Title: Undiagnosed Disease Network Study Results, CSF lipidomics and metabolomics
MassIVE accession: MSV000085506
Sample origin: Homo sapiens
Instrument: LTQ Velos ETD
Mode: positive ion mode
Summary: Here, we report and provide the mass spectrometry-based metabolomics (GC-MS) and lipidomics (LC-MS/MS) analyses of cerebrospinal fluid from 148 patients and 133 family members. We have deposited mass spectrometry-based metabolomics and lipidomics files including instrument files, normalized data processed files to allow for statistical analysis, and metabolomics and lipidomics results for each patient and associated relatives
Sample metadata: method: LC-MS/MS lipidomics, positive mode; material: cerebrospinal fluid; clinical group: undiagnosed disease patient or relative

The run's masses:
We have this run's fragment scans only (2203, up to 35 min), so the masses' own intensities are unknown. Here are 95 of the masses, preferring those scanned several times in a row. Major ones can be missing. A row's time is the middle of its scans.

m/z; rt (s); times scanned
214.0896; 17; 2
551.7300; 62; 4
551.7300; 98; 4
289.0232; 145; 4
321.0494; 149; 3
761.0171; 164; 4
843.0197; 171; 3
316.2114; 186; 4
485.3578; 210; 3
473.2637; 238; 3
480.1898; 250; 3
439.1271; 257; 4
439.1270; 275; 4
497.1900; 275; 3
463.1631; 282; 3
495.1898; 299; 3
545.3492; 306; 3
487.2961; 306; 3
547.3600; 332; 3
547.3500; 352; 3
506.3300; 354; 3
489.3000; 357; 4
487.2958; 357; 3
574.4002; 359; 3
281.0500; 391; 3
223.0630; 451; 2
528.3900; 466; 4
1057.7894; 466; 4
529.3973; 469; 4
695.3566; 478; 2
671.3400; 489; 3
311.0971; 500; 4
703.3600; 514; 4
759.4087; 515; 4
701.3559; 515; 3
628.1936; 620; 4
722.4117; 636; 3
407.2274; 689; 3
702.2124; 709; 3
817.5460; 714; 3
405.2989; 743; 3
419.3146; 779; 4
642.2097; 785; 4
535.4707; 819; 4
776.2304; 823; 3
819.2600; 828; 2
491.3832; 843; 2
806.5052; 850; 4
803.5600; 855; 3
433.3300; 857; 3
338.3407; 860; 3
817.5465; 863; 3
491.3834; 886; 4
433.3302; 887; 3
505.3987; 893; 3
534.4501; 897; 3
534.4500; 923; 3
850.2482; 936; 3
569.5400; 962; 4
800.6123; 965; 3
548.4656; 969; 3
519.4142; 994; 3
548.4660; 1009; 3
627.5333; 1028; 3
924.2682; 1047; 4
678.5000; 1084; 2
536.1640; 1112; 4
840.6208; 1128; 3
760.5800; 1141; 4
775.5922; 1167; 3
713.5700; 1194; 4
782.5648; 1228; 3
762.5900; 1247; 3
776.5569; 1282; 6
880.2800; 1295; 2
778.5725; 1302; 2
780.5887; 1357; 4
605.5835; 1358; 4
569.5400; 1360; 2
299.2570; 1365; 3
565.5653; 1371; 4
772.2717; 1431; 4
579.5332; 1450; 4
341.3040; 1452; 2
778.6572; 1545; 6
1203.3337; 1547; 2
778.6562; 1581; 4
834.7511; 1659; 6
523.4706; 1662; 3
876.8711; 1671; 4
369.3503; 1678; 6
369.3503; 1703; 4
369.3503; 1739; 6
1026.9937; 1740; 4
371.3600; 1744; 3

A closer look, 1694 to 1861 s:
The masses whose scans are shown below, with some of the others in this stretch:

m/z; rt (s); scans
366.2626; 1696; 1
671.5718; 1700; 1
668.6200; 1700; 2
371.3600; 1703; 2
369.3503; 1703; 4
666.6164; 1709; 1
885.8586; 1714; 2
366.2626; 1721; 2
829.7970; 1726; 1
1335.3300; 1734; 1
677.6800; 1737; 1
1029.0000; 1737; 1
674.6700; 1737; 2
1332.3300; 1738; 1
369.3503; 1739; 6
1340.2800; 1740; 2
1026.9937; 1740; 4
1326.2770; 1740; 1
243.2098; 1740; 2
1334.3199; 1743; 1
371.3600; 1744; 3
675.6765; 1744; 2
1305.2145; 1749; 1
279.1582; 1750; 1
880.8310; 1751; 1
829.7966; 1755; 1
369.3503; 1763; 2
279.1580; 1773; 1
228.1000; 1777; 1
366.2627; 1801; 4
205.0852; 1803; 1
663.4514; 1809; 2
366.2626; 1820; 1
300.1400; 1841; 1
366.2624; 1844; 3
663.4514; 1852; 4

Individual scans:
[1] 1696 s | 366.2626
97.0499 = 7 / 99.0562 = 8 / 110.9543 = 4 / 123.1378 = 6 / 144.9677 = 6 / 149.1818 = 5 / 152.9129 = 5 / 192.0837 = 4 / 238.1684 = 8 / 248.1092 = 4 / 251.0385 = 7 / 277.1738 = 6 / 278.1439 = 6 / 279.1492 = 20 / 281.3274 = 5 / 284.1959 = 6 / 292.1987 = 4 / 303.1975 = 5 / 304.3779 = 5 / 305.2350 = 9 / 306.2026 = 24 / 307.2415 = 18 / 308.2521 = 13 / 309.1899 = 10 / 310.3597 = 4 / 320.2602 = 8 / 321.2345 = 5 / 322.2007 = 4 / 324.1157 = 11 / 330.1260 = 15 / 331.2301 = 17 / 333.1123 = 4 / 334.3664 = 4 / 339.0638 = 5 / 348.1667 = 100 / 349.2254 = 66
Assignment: Ion formula probably C21H36NO4+. Some main peaks are unassigned, so the spectrum may be mixed.

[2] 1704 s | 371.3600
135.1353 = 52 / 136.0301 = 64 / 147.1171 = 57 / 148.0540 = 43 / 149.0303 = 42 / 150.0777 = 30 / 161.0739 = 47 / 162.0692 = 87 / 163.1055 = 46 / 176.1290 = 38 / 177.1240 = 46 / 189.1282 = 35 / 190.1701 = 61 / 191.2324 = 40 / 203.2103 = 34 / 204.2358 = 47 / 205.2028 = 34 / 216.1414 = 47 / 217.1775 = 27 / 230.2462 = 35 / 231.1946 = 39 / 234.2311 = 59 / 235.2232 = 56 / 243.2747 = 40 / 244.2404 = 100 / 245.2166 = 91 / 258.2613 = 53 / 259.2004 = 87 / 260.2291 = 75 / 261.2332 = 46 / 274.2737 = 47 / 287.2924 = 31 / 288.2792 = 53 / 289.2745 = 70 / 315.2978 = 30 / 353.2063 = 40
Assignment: Precursor loses C4H8 to 315.2978. Fragments with one fitting formula: 147.1171 C11H15+.

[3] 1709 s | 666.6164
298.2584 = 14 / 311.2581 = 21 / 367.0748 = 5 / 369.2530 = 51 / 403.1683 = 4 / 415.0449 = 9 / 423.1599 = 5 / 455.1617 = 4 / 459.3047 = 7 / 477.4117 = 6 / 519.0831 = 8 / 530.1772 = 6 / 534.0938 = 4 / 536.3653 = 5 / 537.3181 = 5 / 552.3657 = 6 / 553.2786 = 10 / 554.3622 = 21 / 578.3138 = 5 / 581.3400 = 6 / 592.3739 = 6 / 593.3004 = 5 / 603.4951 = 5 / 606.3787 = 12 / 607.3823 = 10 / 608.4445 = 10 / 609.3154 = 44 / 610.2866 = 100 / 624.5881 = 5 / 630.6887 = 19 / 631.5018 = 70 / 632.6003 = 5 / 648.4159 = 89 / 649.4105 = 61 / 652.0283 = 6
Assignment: Ion formula probably C45H80NO2+. This scan alone may not settle the call. Some main peaks are unassigned, so the spectrum may be mixed.

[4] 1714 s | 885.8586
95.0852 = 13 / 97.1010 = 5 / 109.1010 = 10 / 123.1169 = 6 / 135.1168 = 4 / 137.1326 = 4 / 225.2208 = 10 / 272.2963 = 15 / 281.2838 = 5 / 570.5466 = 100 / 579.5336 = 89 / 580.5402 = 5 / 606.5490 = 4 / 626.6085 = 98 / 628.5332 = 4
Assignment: Fragments with one fitting formula: 123.1169 C9H15+, 109.1010 C8H13+, 97.1010 C7H13+, 95.0852 C7H11+.

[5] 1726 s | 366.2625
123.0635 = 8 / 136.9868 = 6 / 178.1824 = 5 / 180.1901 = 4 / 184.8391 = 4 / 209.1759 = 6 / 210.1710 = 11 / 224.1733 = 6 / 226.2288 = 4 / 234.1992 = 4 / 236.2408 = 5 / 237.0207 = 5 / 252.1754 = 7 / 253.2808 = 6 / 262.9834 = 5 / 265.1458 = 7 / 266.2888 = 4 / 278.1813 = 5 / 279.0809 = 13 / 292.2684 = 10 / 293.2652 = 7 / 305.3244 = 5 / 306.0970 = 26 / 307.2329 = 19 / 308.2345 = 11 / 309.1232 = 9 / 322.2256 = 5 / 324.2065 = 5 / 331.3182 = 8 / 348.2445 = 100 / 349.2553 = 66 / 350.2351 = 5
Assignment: Ion formula probably C21H36NO4+. Some main peaks are unassigned, so the spectrum may be mixed.

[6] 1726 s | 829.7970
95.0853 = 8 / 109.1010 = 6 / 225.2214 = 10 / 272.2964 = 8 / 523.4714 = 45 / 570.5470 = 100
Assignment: Fragments with one fitting formula: 109.1010 C8H13+, 95.0853 C7H11+.

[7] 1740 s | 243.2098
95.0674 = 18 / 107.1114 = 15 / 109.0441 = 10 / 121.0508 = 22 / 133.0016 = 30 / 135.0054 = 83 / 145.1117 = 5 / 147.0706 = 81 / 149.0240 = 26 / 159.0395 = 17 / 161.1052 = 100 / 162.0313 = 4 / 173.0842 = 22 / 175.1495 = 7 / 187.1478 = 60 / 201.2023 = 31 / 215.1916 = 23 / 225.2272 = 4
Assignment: The ion is C18H27+. This scan alone may not settle the call. Some main peaks are unassigned, so the spectrum may be mixed.

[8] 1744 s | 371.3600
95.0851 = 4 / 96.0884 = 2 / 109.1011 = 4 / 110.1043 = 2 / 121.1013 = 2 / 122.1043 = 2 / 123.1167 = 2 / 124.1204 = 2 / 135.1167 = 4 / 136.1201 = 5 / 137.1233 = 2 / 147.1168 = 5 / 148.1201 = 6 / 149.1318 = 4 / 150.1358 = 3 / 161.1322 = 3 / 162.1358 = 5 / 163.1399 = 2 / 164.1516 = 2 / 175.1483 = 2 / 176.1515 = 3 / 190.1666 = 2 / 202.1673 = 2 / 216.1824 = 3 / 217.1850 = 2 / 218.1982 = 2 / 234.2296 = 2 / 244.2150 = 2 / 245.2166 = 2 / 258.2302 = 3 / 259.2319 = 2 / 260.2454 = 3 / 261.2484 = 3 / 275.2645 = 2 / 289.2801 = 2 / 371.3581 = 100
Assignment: Fragments with one fitting formula: 161.1322 C12H17+, 149.1318 C11H17+, 147.1168 C11H15+, 135.1167 C10H15+, 123.1167 C9H15+, 121.1013 C9H13+, 109.1011 C8H13+, 95.0851 C7H11+.

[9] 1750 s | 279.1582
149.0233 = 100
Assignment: C16H23O4+; most likely C16H22O4 as [M+H]+. No structure assigned. Estimated probability 0.89. Class: Benzene and substituted derivatives.
Peaks:
  149.0233: C8H5O3+ (loss of C8H18O)

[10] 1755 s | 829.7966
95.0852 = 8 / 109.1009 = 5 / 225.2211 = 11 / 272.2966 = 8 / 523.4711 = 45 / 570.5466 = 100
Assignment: Fragments with one fitting formula: 109.1009 C8H13+, 95.0852 C7H11+.

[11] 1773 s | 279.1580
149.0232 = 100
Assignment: C16H23O4+; most likely C16H22O4 as [M+H]+. No structure assigned. Estimated probability 0.73. Class: Benzene and substituted derivatives. This scan alone may not settle the call.
Candidates for C16H22O4 [M+H]+, with the chance of each:
  Dibutyl phthalate, CCCCOC(=O)c1ccccc1C(=O)OCCCC 27%
  Diisobutyl phthalate, CC(C)COC(=O)c1ccccc1C(=O)OCC(C)C 7%
  Octyl hydrogen phthalate, CCCCCCCCOC(=O)c1ccccc1C(=O)O 6%
  something else 60%
Peaks:
  149.0232: C8H5O3+ (loss of C8H18O)

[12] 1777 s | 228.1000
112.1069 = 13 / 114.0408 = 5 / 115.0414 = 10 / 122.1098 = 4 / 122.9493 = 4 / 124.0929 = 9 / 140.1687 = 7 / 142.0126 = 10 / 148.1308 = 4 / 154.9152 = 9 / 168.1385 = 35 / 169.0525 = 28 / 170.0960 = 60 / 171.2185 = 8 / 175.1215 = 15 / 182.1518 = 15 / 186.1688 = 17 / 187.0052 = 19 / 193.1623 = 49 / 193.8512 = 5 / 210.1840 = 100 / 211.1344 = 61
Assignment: Fragments with one fitting formula: 170.0960 C12H12N+.

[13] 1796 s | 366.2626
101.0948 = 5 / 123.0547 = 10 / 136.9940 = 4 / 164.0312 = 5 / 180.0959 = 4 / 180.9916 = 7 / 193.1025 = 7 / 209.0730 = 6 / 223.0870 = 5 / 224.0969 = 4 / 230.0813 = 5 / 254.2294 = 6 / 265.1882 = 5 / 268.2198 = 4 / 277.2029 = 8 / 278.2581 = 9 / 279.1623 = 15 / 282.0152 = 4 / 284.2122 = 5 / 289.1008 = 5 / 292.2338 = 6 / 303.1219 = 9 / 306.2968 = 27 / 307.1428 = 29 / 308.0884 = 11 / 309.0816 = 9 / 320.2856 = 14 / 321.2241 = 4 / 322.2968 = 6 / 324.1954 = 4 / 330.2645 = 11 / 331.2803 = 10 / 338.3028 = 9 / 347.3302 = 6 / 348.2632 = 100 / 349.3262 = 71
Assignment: Ion formula probably C21H36NO4+. Some main peaks are unassigned, so the spectrum may be mixed.

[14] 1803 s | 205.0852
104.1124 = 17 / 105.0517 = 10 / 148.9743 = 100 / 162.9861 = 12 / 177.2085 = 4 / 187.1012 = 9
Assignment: Ion formula probably C12H13O3+. This scan alone may not settle the call. Some main peaks are unassigned, so the spectrum may be mixed.

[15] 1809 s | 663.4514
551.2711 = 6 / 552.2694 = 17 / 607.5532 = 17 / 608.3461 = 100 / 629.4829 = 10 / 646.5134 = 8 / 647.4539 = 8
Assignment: The ion is C42H64O4P+. This scan alone may not settle the call. Some main peaks are unassigned, so the spectrum may be mixed.

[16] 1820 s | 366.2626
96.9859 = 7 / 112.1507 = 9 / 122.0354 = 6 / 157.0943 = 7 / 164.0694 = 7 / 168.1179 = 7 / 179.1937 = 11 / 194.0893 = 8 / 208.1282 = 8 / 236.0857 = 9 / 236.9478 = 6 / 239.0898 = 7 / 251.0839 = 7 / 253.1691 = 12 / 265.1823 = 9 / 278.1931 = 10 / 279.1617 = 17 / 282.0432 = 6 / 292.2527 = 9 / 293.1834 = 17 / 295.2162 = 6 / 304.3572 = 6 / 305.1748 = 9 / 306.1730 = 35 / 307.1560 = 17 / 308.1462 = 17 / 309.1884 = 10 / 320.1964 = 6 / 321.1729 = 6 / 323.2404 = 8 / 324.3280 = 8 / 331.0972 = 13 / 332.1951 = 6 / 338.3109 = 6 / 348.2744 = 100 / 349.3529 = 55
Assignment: Ion formula probably C21H36NO4+. Some main peaks are unassigned, so the spectrum may be mixed.

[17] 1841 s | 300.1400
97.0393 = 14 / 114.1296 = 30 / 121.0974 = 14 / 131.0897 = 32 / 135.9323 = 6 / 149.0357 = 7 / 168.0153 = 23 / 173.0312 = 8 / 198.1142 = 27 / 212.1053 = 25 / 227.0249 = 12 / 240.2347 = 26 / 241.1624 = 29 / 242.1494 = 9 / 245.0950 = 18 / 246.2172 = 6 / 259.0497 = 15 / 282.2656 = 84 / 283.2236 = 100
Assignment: Fragments with one fitting formula: 121.0974 C4H13N2O2+, 97.0393 C4H5N2O+.

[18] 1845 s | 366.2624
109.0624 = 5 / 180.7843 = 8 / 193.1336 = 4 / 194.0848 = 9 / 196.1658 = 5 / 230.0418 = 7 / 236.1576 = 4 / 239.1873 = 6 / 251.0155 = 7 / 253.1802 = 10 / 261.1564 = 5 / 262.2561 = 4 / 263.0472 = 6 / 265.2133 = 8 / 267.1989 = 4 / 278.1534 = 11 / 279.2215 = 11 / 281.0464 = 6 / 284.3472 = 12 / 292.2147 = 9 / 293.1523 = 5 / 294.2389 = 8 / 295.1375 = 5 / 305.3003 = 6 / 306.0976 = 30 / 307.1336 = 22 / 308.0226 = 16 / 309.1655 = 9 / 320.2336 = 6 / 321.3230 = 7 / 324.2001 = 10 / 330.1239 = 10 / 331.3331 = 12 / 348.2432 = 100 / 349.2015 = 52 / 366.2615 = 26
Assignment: Ion formula probably C21H36NO4+. This scan alone may not settle the call. Some main peaks are unassigned, so the spectrum may be mixed.

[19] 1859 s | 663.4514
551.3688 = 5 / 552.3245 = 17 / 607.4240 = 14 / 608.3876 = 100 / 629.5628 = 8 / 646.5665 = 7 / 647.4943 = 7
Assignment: The ion is C42H64O4P+. This scan alone may not settle the call. Some main peaks are unassigned, so the spectrum may be mixed.

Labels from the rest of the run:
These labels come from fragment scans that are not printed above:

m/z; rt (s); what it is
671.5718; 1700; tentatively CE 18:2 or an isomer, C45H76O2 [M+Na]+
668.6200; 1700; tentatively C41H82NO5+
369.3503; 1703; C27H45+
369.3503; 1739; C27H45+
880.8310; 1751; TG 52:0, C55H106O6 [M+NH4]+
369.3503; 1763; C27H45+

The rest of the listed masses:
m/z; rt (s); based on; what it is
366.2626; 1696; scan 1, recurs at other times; tentatively C21H36NO4+ (the spectrum may be mixed) (perhaps background, or a peak's tail)
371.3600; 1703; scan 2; unknown
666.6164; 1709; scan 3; tentatively C45H80NO2+ (the spectrum may be mixed)
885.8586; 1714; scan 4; unknown
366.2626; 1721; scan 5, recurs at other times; tentatively C21H36NO4+ (the spectrum may be mixed) (perhaps background, or a peak's tail)
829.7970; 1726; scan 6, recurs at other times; unknown (perhaps background, or a peak's tail)
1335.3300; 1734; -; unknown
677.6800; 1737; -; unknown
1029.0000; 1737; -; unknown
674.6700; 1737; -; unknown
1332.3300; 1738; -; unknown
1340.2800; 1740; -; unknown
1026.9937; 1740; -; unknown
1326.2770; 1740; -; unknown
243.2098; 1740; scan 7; probably C18H27+ (the spectrum may be mixed)
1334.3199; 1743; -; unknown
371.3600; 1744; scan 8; unknown
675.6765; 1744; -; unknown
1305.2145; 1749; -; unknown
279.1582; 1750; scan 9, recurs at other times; probably C16H22O4 [M+H]+ (perhaps background, or a peak's tail)
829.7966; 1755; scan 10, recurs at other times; unknown (perhaps background, or a peak's tail)
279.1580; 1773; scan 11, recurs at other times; probably C16H22O4 [M+H]+ (perhaps background, or a peak's tail)
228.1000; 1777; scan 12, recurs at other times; unknown (perhaps background, or a peak's tail)
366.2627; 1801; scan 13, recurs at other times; tentatively C21H36NO4+ (the spectrum may be mixed) (perhaps background, or a peak's tail)
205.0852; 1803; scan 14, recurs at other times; tentatively C12H13O3+ (the spectrum may be mixed) (perhaps background, or a peak's tail)
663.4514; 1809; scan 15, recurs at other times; probably C42H64O4P+ (the spectrum may be mixed) (perhaps background, or a peak's tail)
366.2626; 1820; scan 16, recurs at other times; tentatively C21H36NO4+ (the spectrum may be mixed) (perhaps background, or a peak's tail)
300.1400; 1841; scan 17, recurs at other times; unknown (perhaps background, or a peak's tail)
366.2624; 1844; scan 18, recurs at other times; tentatively C21H36NO4+ (the spectrum may be mixed) (perhaps background, or a peak's tail)
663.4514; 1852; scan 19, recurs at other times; probably C42H64O4P+ (the spectrum may be mixed) (perhaps background, or a peak's tail)